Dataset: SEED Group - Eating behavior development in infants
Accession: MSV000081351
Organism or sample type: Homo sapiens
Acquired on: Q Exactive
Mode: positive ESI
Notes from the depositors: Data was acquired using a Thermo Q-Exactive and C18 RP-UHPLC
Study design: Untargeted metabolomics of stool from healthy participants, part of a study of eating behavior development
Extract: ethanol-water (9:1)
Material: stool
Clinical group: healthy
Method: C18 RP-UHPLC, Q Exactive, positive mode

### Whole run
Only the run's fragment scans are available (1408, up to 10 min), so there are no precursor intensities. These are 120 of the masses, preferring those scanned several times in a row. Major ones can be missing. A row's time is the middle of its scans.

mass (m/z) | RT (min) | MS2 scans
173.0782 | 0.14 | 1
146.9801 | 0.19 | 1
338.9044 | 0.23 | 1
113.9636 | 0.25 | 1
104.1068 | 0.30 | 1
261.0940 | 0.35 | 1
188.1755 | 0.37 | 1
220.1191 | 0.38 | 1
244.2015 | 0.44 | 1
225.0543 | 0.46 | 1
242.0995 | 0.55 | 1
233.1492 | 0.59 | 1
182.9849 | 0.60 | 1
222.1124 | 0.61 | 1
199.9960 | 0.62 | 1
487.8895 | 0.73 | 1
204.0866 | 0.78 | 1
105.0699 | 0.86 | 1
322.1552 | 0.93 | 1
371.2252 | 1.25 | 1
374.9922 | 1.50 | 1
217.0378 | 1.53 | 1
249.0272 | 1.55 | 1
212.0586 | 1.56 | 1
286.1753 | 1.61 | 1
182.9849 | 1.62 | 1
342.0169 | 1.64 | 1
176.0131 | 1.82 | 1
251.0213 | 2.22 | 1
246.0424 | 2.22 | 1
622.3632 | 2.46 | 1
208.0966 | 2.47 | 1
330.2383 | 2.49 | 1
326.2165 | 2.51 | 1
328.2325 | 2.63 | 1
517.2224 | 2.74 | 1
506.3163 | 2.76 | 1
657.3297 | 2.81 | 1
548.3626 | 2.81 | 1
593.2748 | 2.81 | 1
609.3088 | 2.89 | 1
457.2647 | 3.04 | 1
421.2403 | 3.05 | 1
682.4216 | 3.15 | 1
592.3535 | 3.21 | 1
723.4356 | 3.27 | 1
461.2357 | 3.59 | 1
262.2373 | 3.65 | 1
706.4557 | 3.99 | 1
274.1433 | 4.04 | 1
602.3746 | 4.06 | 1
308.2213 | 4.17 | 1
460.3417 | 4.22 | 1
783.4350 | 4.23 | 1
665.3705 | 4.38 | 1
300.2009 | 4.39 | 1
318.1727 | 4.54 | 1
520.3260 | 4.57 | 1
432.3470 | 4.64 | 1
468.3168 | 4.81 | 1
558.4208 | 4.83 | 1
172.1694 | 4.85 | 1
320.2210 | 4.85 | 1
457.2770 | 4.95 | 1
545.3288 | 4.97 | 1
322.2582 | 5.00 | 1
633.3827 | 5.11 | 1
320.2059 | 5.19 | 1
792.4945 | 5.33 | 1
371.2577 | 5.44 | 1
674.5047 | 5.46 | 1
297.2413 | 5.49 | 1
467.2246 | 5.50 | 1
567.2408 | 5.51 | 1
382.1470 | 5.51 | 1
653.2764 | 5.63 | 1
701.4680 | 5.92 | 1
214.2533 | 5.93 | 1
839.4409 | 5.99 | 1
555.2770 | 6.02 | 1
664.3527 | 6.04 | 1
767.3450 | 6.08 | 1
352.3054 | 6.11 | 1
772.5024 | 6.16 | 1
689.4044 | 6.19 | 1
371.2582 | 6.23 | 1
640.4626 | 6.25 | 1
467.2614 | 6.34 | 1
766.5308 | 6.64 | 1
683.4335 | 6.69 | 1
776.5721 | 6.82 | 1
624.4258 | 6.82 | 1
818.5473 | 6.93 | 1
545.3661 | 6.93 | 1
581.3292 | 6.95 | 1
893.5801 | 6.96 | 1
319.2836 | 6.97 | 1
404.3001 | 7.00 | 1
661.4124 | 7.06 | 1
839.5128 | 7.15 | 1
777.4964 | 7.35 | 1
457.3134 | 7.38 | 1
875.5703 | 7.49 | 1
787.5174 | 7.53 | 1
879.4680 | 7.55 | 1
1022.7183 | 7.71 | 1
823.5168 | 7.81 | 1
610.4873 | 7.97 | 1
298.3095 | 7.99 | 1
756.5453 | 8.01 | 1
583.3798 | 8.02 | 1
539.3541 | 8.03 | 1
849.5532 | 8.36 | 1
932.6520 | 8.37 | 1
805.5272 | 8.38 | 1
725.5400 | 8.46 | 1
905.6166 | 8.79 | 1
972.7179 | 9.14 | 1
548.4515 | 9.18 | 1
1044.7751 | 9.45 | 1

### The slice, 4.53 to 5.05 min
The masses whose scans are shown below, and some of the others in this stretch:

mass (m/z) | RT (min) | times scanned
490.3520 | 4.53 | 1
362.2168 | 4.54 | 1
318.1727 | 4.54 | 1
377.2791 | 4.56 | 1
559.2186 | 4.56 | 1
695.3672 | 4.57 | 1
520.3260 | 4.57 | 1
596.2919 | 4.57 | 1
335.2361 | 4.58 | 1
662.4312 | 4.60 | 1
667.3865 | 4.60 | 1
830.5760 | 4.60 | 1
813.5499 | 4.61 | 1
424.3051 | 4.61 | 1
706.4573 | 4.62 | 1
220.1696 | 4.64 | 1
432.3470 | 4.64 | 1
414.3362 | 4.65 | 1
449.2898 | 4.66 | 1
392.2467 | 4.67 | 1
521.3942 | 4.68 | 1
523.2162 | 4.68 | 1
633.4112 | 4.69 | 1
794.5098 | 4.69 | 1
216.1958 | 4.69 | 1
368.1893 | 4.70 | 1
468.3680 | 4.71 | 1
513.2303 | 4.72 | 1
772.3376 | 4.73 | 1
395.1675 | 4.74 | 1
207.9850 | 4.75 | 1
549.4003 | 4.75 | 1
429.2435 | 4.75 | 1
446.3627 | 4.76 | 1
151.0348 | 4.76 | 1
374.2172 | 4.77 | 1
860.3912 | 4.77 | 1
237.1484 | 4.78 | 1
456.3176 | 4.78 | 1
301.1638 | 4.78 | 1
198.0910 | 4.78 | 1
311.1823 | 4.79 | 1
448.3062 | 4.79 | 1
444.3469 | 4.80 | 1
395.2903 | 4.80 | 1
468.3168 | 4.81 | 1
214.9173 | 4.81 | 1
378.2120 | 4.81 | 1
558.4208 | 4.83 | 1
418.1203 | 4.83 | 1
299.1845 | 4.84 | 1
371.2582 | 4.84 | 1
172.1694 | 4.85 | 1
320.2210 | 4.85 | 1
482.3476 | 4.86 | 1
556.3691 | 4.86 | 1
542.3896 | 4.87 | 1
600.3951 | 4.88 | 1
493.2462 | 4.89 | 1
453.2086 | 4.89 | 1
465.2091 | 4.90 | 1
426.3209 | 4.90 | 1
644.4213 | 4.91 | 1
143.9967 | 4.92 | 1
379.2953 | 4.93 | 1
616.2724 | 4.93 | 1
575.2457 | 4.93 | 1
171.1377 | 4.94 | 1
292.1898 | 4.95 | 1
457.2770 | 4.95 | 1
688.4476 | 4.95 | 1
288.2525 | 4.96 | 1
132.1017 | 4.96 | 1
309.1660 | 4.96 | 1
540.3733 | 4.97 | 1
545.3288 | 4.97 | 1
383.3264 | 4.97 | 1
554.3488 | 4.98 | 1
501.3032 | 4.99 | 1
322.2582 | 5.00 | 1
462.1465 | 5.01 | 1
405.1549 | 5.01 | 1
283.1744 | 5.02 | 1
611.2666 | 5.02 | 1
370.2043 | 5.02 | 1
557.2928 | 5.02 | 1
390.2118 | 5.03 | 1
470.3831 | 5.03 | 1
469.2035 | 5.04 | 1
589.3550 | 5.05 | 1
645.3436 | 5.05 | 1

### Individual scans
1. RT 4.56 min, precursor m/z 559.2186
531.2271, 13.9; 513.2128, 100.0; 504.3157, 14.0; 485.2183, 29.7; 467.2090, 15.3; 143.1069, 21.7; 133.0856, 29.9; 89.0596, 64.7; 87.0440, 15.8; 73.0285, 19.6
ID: Tentative formulas, best first: C30H31N4O7+, score 0.12. Mass differences fit CH2O2 to 513.2128, C2H2O3 to 485.2183. Fragments with one fitting formula: 143.1069 C8H15O2+, 89.0596 C4H9O2+, 87.0440 C4H7O2+, 73.0285 C3H5O2+.

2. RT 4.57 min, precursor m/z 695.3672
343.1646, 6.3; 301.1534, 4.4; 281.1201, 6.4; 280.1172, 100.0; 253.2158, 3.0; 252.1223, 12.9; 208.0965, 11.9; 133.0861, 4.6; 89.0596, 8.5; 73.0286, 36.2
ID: Tentative formulas, best first: C42H51N2O7+, score 0.10. Fragments with one fitting formula: 89.0596 C4H9O2+, 73.0286 C3H5O2+.

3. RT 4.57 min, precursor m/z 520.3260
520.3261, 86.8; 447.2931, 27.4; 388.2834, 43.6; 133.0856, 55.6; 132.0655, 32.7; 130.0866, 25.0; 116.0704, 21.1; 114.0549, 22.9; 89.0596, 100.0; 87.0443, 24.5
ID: Likely formula C29H45NO7 ([M+H]+, ion C29H46NO7+). This scan alone may not settle the call. Estimated probability 0.70.

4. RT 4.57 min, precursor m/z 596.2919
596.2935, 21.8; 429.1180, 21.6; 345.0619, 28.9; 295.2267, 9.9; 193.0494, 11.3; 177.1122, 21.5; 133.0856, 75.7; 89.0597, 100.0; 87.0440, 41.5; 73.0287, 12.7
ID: Fragments with one fitting formula: 89.0597 C4H9O2+, 87.0440 C4H7O2+, 73.0287 C3H5O2+.

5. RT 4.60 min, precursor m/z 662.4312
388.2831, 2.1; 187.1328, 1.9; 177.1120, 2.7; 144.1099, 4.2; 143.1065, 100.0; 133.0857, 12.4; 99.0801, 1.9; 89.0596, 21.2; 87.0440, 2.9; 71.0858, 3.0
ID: [M+NH4]+ of C30H60O14, probably CCCCCC(=O)OCCOCCOCCOCCOCCOCCOCCOCCOCCOCCOCCOCCO. Estimated probability 0.74. Class: Fatty Acyls.
Chance of each structure for C30H60O14 [M+NH4]+:
- CCCCCC(=O)OCCOCCOCCOCCOCCOCCOCCOCCOCCOCCOCCOCCO 0.74
- not listed 0.26

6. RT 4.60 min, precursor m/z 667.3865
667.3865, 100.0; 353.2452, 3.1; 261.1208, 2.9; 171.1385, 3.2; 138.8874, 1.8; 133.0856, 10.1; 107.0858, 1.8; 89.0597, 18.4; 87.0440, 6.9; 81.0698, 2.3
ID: Appears at about the same time as scan 5, and together they fit one molecule, C30H60O14, as [M+NH4]+ there and [M+Na]+ here. Tentatively CCCCCC(=O)OCCOCCOCCOCCOCCOCCOCCOCCOCCOCCOCCOCCO (C30H60O14, [M+Na]+). Estimated probability 0.70. Class: Fatty Acyls. This ion alone may not settle the call.

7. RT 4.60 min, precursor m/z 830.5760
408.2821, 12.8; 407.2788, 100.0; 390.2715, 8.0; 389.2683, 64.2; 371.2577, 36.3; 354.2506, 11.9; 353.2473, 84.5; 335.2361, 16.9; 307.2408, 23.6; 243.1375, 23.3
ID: [2M+NH4]+ of C24H38O5; a weak lead is CC(CCC(=O)O)C1CCC2C3C(=O)C(O)C4CC(O)CCC4(C)C3CCC12C or something close to it. This ion alone may not settle the call. Estimated probability 0.66.

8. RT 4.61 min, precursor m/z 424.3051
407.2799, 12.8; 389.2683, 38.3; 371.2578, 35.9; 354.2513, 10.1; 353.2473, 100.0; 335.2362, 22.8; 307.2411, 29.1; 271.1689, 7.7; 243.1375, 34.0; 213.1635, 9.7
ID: Comes out with scan 7, and the two masses fit one molecule, C24H38O5, as [2M+NH4]+ there and [M+NH4]+ here. Without that clue: Tentatively 3-alpha-7-beta-12-keto, CC(CCC(=O)O)C1CCC2C3C(O)CC4CC(O)CCC4(C)C3CC(=O)C12C (C24H38O5, [M+NH4]+). Estimated probability 0.56. Class: Steroids and steroid derivatives.
Chance of each structure for C24H38O5 [M+NH4]+:
- 3-alpha-7-beta-12-keto, CC(CCC(=O)O)C1CCC2C3C(O)CC4CC(O)CCC4(C)C3CC(=O)C12C 0.56
- not listed 0.44

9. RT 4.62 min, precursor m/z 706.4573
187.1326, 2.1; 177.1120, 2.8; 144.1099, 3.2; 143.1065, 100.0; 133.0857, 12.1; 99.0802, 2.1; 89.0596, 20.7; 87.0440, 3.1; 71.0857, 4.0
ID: Likely formula C32H64O15 ([M+NH4]+, ion C32H68NO15+). Estimated probability 0.99.
Chance of each structure for C32H64O15 [M+NH4]+:
- CCCCCC(=O)OCCOCCOCCOCCOCCOCCOCCOCCOCCOCCOCCOCCOCCO (in silico) 0.18
- not listed 0.82

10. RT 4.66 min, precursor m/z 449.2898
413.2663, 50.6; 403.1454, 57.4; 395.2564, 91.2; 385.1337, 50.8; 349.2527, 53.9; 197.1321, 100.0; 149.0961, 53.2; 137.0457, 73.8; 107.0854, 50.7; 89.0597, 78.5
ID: Ion formula probably C26H41O6+. Estimated probability 0.83.

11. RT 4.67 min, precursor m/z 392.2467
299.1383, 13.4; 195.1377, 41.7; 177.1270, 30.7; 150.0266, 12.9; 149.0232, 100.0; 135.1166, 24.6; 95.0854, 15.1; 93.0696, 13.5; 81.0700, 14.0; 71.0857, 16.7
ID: Tentative formulas, best first: C19H38NO5S+, score 0.83. Top candidate: [M+H]+ of C19H37NO5S. Fragments with one fitting formula: 135.1166 C10H15+, 95.0854 C7H11+, 93.0696 C7H9+, 81.0700 C6H9+, 71.0857 C5H11+.

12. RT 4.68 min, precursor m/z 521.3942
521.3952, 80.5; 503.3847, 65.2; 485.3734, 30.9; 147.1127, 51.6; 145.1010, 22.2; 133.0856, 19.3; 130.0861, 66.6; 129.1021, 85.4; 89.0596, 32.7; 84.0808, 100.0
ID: Likely formula C30H52N2O5 ([M+H]+, ion C30H53N2O5+). Estimated probability 0.96.

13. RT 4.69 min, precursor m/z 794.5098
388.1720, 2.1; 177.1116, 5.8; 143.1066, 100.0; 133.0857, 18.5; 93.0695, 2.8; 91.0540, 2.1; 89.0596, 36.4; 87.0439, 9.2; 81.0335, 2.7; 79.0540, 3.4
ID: Likely formula C36H72O17 ([M+NH4]+, ion C36H76NO17+). Estimated probability 0.94.
Chance of each structure for C36H72O17 [M+NH4]+:
- CCCCCC(=O)OCCOCCOCCOCCOCCOCCOCCOCCOCCOCCOCCOCCOCCOCCOCCO (in silico) 0.15
- CCC(C)(C)C(=O)OCCOCCOCCOCCOCCOCCOCCOCCOCCOCCOCCOCCOCCOCCOCCO 0.07
- not listed 0.78

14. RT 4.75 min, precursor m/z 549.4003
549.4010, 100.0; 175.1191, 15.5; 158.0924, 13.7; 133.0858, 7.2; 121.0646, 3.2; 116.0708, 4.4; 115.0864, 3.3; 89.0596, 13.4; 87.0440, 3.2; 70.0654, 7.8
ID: Arg-UDCA, CC(CCC(=O)NC(CCCNC(=N)N)C(=O)O)C1CCC2C3C(O)CC4CC(O)CCC4(C)C3CCC12C or a close isomer (C30H52N4O5, [M+H]+). Estimated probability 0.92. Class: Steroids and steroid derivatives.

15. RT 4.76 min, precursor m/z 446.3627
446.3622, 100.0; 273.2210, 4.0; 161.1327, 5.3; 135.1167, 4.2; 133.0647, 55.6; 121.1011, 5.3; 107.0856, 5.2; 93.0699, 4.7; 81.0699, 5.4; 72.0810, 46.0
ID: Ion formula probably C28H48NO3+. Estimated probability 0.89. Class: Steroids and steroid derivatives. This scan alone may not settle the call.

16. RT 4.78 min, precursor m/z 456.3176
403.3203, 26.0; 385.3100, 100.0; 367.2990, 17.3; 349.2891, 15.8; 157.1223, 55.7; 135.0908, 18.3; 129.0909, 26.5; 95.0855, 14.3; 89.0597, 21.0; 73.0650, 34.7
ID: Fragments with one fitting formula: 157.1223 C9H17O2+, 135.0908 C8H11N2+, 129.0909 C7H13O2+, 89.0597 C4H9O2+, 73.0650 C4H9O+.

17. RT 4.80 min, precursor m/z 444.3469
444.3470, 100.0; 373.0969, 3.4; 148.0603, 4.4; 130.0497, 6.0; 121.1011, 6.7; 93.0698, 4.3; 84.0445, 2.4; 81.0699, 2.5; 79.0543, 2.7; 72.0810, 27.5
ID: The ion is C28H46NO3+. Estimated probability 0.97.

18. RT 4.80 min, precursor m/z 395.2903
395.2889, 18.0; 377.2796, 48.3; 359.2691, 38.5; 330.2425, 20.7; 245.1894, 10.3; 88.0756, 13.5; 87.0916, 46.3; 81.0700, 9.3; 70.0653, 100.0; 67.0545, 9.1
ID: Likely formula C22H38N2O4 ([M+H]+, ion C22H39N2O4+). Estimated probability 0.84.

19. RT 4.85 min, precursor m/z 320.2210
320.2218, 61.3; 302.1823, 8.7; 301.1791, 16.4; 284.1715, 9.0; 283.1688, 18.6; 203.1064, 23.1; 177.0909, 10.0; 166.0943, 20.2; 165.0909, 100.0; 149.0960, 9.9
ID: The ion is C19H30NO3+. Estimated probability 0.97.

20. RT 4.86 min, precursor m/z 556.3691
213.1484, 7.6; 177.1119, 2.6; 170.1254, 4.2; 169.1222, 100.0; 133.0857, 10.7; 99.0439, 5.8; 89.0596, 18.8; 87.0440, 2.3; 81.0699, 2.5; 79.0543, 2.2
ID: Likely formula C26H50O11 ([M+NH4]+, ion C26H54NO11+). Estimated probability 0.95.
Chance of each structure for C26H50O11 [M+NH4]+:
- C=CCCCCCC(=O)OCCOCCOCCOCCOCCOCCOCCOCCOCCO (in silico) 0.10
- not listed 0.90

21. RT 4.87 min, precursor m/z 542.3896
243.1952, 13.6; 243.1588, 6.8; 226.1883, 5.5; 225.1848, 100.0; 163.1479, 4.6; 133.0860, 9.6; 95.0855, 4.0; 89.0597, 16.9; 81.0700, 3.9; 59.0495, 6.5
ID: Likely formula C26H52O10 ([M+NH4]+, ion C26H56NO10+). Estimated probability 0.99. Class: Fatty Acyls.
Chance of each structure for C26H52O10 [M+NH4]+:
- O=C(CCCCCCCCCCCO)OCCOCCOCCOCCOCCOCCOCCO (in silico) 0.12
- not listed 0.88

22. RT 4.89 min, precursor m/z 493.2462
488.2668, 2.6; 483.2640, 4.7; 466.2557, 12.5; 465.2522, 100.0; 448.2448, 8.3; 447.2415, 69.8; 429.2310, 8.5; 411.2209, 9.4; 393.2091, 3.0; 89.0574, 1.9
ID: Tentative formulas, best first: C24H37N4O5S+, score 0.10. Mass differences fit CO to 465.2522, CH2O2 to 447.2415.

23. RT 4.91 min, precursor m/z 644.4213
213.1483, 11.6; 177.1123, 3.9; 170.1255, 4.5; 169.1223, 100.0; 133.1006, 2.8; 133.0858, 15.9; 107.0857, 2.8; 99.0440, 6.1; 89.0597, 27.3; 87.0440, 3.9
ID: Likely formula C30H58O13 ([M+NH4]+, ion C30H62NO13+). Estimated probability 0.87.

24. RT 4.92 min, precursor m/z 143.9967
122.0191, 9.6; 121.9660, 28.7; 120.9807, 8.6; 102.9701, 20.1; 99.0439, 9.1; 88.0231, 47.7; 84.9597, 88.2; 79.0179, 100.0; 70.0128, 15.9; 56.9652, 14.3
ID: Fragments with one fitting formula: 79.0179 C5H3O+.

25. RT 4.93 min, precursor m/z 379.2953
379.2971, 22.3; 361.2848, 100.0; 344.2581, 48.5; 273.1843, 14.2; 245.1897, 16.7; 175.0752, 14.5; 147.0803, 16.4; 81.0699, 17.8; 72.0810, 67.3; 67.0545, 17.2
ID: Likely formula C22H38N2O3 ([M+H]+, ion C22H39N2O3+). Estimated probability 0.89.

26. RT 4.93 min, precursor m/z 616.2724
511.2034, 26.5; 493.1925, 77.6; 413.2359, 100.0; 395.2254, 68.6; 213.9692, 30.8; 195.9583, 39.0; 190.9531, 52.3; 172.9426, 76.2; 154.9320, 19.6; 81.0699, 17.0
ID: Fragments with one fitting formula: 81.0699 C6H9+.

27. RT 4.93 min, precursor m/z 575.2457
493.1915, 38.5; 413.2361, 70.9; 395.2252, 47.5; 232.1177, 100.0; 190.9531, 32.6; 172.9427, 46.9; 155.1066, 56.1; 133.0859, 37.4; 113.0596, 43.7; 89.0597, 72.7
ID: Fragments with one fitting formula: 155.1066 C9H15O2+, 113.0596 C6H9O2+, 89.0597 C4H9O2+.

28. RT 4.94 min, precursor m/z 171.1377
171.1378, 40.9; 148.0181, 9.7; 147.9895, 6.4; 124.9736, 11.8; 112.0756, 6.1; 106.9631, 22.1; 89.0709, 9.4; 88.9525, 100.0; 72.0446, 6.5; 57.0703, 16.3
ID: The ion is C10H19O2+. This scan alone may not settle the call. Much of the strong signal is not assigned to this ion.

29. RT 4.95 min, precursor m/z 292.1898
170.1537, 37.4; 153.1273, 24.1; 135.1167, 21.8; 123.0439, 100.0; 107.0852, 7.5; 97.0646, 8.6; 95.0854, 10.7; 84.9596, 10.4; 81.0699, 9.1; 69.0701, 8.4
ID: Tentatively N-[(3,4-dihydroxyphenyl)methyl]-8-methylnon-6-enamide, CC(C)C=CCCCCC(=O)NCc1ccc(O)c(O)c1 (C17H25NO3, [M+H]+). Estimated probability 0.60.
Chance of each structure for C17H25NO3 [M+H]+:
- N-[(3,4-dihydroxyphenyl)methyl]-8-methylnon-6-enamide, CC(C)C=CCCCCC(=O)NCc1ccc(O)c(O)c1 0.60
- not listed 0.40

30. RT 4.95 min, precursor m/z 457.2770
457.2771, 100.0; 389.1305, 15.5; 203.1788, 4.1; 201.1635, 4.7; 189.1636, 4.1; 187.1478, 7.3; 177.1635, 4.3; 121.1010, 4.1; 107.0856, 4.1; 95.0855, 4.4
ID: Fragments with one fitting formula: 121.1010 C9H13+, 107.0856 C8H11+, 95.0855 C7H11+.

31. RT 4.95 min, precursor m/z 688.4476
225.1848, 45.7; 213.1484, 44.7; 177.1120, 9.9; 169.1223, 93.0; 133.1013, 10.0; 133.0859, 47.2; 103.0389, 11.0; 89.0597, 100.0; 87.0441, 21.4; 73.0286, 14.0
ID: Ion formula probably C32H66NO14+. Estimated probability 0.72.

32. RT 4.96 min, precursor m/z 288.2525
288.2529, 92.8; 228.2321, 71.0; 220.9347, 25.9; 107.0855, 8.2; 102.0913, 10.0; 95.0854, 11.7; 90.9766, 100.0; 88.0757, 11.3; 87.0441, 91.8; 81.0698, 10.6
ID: Likely formula C16H33NO3 ([M+H]+, ion C16H34NO3+). Estimated probability 0.89.
Chance of each structure for C16H33NO3 [M+H]+:
- CCCCCCCCCCN(CCO)CCOC(C)=O (in silico) 0.20
- not listed 0.80

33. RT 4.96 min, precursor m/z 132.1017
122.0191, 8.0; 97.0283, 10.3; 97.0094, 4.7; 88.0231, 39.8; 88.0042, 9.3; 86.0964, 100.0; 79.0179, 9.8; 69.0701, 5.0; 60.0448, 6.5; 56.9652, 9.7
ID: [M+H]+ of C6H13NO2; a weak lead is Leucine, CC(C)CC(N)C(=O)O or something close to it. Estimated probability 0.50.

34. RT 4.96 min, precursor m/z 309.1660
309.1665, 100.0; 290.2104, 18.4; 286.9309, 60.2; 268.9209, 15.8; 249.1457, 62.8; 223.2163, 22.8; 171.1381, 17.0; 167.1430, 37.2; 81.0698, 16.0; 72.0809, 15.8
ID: Ion formula probably C15H26NaO5+. Estimated probability 0.72.

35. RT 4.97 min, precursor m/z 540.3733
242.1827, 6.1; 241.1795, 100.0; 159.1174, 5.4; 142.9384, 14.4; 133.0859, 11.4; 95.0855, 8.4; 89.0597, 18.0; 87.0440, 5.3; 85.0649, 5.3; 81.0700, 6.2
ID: Likely formula C26H50O10 ([M+NH4]+, ion C26H54NO10+). Estimated probability 0.96.

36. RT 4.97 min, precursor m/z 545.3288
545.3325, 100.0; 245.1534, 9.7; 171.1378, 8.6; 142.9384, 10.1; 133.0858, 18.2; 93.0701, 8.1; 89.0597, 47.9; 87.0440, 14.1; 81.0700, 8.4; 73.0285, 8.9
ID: Elutes with scan 35, and the two masses fit one molecule, C26H50O10, as [M+NH4]+ there and [M+Na]+ here. So this ion is probably C26H50NaO10+.

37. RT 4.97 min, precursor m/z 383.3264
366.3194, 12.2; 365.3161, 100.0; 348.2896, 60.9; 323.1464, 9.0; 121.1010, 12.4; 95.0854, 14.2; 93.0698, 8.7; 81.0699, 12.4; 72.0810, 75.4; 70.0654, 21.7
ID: Likely formula C22H42N2O3 ([M+H]+, ion C22H43N2O3+). Estimated probability 0.97.

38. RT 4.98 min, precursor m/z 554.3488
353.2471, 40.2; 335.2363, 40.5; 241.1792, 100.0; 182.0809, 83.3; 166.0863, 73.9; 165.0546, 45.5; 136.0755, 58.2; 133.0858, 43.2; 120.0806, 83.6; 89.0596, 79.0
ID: Ion formula probably C33H48NO6+. This scan alone may not settle the call. Estimated probability 0.76.

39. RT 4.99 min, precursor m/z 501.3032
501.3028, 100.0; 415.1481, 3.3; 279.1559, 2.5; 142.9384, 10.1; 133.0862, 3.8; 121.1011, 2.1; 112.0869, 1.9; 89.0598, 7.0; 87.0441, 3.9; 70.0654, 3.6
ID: Ion formula probably C22H41N6O7+. This spectrum alone may not be enough to confirm it. Estimated probability 0.61.

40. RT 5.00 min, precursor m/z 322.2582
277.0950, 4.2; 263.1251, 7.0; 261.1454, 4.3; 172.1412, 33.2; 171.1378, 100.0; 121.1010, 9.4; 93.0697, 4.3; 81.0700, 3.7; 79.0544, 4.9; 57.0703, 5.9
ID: Fragments with one fitting formula: 121.1010 C9H13+, 57.0703 C4H9+.

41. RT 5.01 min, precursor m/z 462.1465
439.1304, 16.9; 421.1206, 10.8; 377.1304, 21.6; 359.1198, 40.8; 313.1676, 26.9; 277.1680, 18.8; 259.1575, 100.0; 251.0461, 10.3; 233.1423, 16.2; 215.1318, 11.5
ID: Unassigned.

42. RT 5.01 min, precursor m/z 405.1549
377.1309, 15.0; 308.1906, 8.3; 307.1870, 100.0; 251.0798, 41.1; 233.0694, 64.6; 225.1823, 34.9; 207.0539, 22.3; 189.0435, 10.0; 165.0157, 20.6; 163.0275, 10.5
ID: Likely formula C16H30O8S ([M+Na]+, ion C16H30NaO8S+). Estimated probability 0.78.
Chance of each structure for C16H30O8S [M+Na]+:
- 4-(2-decoxyethoxy)-4-oxo-3-sulfobutanoic acid, CCCCCCCCCCOCCOC(=O)C(CC(=O)O)S(=O)(=O)O 0.15
- CCCCCCCCCCOCCOC(=O)CC(C(=O)O)S(=O)(=O)O (in silico) 0.07
- 4-(3-nonoxypropoxy)-4-oxo-3-sulfobutanoic acid, CCCCCCCCCOCCCOC(=O)C(CC(=O)O)S(=O)(=O)O 0.03
- not listed 0.75

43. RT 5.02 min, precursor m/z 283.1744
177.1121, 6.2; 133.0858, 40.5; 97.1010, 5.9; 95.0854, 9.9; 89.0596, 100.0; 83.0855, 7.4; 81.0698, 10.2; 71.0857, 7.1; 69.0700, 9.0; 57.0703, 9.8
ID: [M+H]+ of C12H26O7, probably Hexaethylene glycol, OCCOCCOCCOCCOCCOCCO. Estimated probability 0.70.
Chance of each structure for C12H26O7 [M+H]+:
- Hexaethylene glycol, OCCOCCOCCOCCOCCOCCO 0.70
- not listed 0.30

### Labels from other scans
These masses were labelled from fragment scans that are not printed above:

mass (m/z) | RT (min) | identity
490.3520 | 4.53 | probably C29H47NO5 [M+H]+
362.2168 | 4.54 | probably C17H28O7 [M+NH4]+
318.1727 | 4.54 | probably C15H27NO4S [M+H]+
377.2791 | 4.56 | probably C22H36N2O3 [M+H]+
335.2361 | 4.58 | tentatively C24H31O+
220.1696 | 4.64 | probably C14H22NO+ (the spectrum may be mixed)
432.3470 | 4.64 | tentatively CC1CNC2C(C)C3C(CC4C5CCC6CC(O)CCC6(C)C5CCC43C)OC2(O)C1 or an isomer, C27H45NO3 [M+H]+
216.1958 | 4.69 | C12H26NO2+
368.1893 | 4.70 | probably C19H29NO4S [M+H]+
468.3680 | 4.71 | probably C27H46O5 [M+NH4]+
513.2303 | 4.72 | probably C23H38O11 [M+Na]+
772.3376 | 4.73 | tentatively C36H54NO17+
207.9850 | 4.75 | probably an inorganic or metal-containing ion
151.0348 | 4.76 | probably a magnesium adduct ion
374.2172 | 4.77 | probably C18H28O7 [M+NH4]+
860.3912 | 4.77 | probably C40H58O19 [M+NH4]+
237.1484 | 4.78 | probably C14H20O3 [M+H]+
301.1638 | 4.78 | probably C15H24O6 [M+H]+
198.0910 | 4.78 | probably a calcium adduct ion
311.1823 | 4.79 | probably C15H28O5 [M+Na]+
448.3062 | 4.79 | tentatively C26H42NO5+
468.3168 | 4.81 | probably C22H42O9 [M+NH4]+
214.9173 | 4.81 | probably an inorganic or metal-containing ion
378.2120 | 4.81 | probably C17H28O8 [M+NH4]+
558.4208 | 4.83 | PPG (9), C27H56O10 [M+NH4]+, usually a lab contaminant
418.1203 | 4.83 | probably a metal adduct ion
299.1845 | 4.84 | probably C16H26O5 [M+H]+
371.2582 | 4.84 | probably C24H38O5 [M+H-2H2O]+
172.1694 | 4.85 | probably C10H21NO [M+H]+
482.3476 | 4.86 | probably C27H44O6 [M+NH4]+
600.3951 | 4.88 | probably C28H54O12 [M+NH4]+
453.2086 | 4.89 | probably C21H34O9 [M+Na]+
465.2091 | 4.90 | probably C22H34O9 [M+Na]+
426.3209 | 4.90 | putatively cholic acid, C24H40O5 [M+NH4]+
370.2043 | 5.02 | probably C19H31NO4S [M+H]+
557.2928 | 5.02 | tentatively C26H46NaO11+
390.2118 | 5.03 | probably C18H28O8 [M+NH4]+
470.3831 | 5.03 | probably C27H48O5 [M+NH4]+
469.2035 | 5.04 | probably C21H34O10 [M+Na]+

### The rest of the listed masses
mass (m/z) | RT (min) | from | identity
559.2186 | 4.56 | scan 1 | no label
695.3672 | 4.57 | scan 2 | no label
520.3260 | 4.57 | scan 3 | probably C29H45NO7 [M+H]+
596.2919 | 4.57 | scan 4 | no label
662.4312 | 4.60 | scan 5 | likely CCCCCC(=O)OCCOCCOCCOCCOCCOCCOCCOCCOCCOCCOCCOCCO, C30H60O14 [M+NH4]+, usually a lab contaminant
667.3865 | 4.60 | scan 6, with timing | probably [M+Na]+ of the molecule that gives 662.4312 (C30H60O14), usually a lab contaminant
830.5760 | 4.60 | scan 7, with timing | tentatively CC(CCC(=O)O)C1CCC2C3C(=O)C(O)C4CC(O)CCC4(C)C3CCC12C or an isomer, C24H38O5 [2M+NH4]+, though it may just be [2M+NH4]+ of the molecule that gives 424.3051 (tentatively 3-alpha-7-beta-12-keto)
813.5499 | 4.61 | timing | probably [2M+H]+ of the molecule that gives 424.3051 (tentatively 3-alpha-7-beta-12-keto)
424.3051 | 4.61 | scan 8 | tentatively 3-alpha-7-beta-12-keto, C24H38O5 [M+NH4]+
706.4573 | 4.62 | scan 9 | probably C32H64O15 [M+NH4]+
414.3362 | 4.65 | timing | probably [M+H-H2O]+ of the molecule that gives 432.3470 (C27H45NO3)
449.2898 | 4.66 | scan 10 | tentatively C26H41O6+
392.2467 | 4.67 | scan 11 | no label
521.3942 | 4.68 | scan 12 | probably C30H52N2O5 [M+H]+
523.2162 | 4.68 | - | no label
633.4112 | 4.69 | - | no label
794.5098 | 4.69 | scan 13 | probably C36H72O17 [M+NH4]+
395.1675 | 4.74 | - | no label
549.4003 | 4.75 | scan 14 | Arg-UDCA or an isomer, C30H52N4O5 [M+H]+
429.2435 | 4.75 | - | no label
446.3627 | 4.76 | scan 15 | tentatively C28H48NO3+
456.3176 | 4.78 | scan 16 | no label
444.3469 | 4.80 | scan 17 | C28H46NO3+
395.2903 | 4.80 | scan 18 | probably C22H38N2O4 [M+H]+
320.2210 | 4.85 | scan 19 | C19H30NO3+
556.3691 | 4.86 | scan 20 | probably C26H50O11 [M+NH4]+
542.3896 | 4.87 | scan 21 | probably C26H52O10 [M+NH4]+
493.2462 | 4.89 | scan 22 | no label
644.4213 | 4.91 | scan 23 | probably C30H58O13 [M+NH4]+
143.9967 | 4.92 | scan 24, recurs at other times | no label (perhaps background, or a peak's tail)
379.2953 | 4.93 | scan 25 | probably C22H38N2O3 [M+H]+
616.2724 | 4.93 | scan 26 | no label
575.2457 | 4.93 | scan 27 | no label
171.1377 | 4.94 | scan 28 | probably C10H19O2+ (the spectrum may be mixed)
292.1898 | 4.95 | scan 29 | tentatively N-[(3,4-dihydroxyphenyl)methyl]-8-methylnon-6-enamide, C17H25NO3 [M+H]+
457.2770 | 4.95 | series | likely a PEG-type polymer or detergent, one of a series with steps of C2H4O
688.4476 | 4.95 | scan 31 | tentatively C32H66NO14+
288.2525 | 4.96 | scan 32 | probably C16H33NO3 [M+H]+
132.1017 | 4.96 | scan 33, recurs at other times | tentatively Leucine or an isomer, C6H13NO2 [M+H]+ (perhaps background, or a peak's tail)
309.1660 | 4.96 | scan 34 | tentatively C15H26NaO5+
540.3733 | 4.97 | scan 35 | probably C26H50O10 [M+NH4]+
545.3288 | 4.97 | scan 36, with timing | probably [M+Na]+ of the molecule that gives 540.3733 (C26H50O10)
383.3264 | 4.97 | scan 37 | probably C22H42N2O3 [M+H]+
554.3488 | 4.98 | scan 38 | tentatively C33H48NO6+
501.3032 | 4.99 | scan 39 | tentatively C22H41N6O7+
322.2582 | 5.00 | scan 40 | no label
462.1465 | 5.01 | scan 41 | no label
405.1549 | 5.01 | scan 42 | probably C16H30O8S [M+Na]+
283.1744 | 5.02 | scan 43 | likely Hexaethylene glycol, C12H26O7 [M+H]+, usually a lab contaminant
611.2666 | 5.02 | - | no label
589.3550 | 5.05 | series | likely a PEG-type polymer or detergent, one of a series with steps of C2H4O
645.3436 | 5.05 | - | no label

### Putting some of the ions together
- At 4.60 min, 2 masses probably come from one molecule, likely CCCCCC(=O)OCCOCCOCCOCCOCCOCCOCCOCCOCCOCCOCCOCCO (C30H60O14), usually a lab contaminant: 662.4312 [M+NH4]+ and 667.3865 [M+Na]+.
- At 4.61 min, 2 masses probably come from one molecule, tentatively 3-alpha-7-beta-12-keto (C24H38O5): 424.3051 [M+NH4]+ and 813.5499 [2M+H]+.
- At 4.64 min, 2 masses probably come from one molecule, tentatively CC1CNC2C(C)C3C(CC4C5CCC6CC(O)CCC6(C)C5CCC43C)OC2(O)C1 or an isomer (C27H45NO3): 432.3470 [M+H]+ and 414.3362 [M+H-H2O]+.
- At 4.97 min, 2 masses probably come from one molecule, C26H50O10: 540.3733 [M+NH4]+ and 545.3288 [M+Na]+.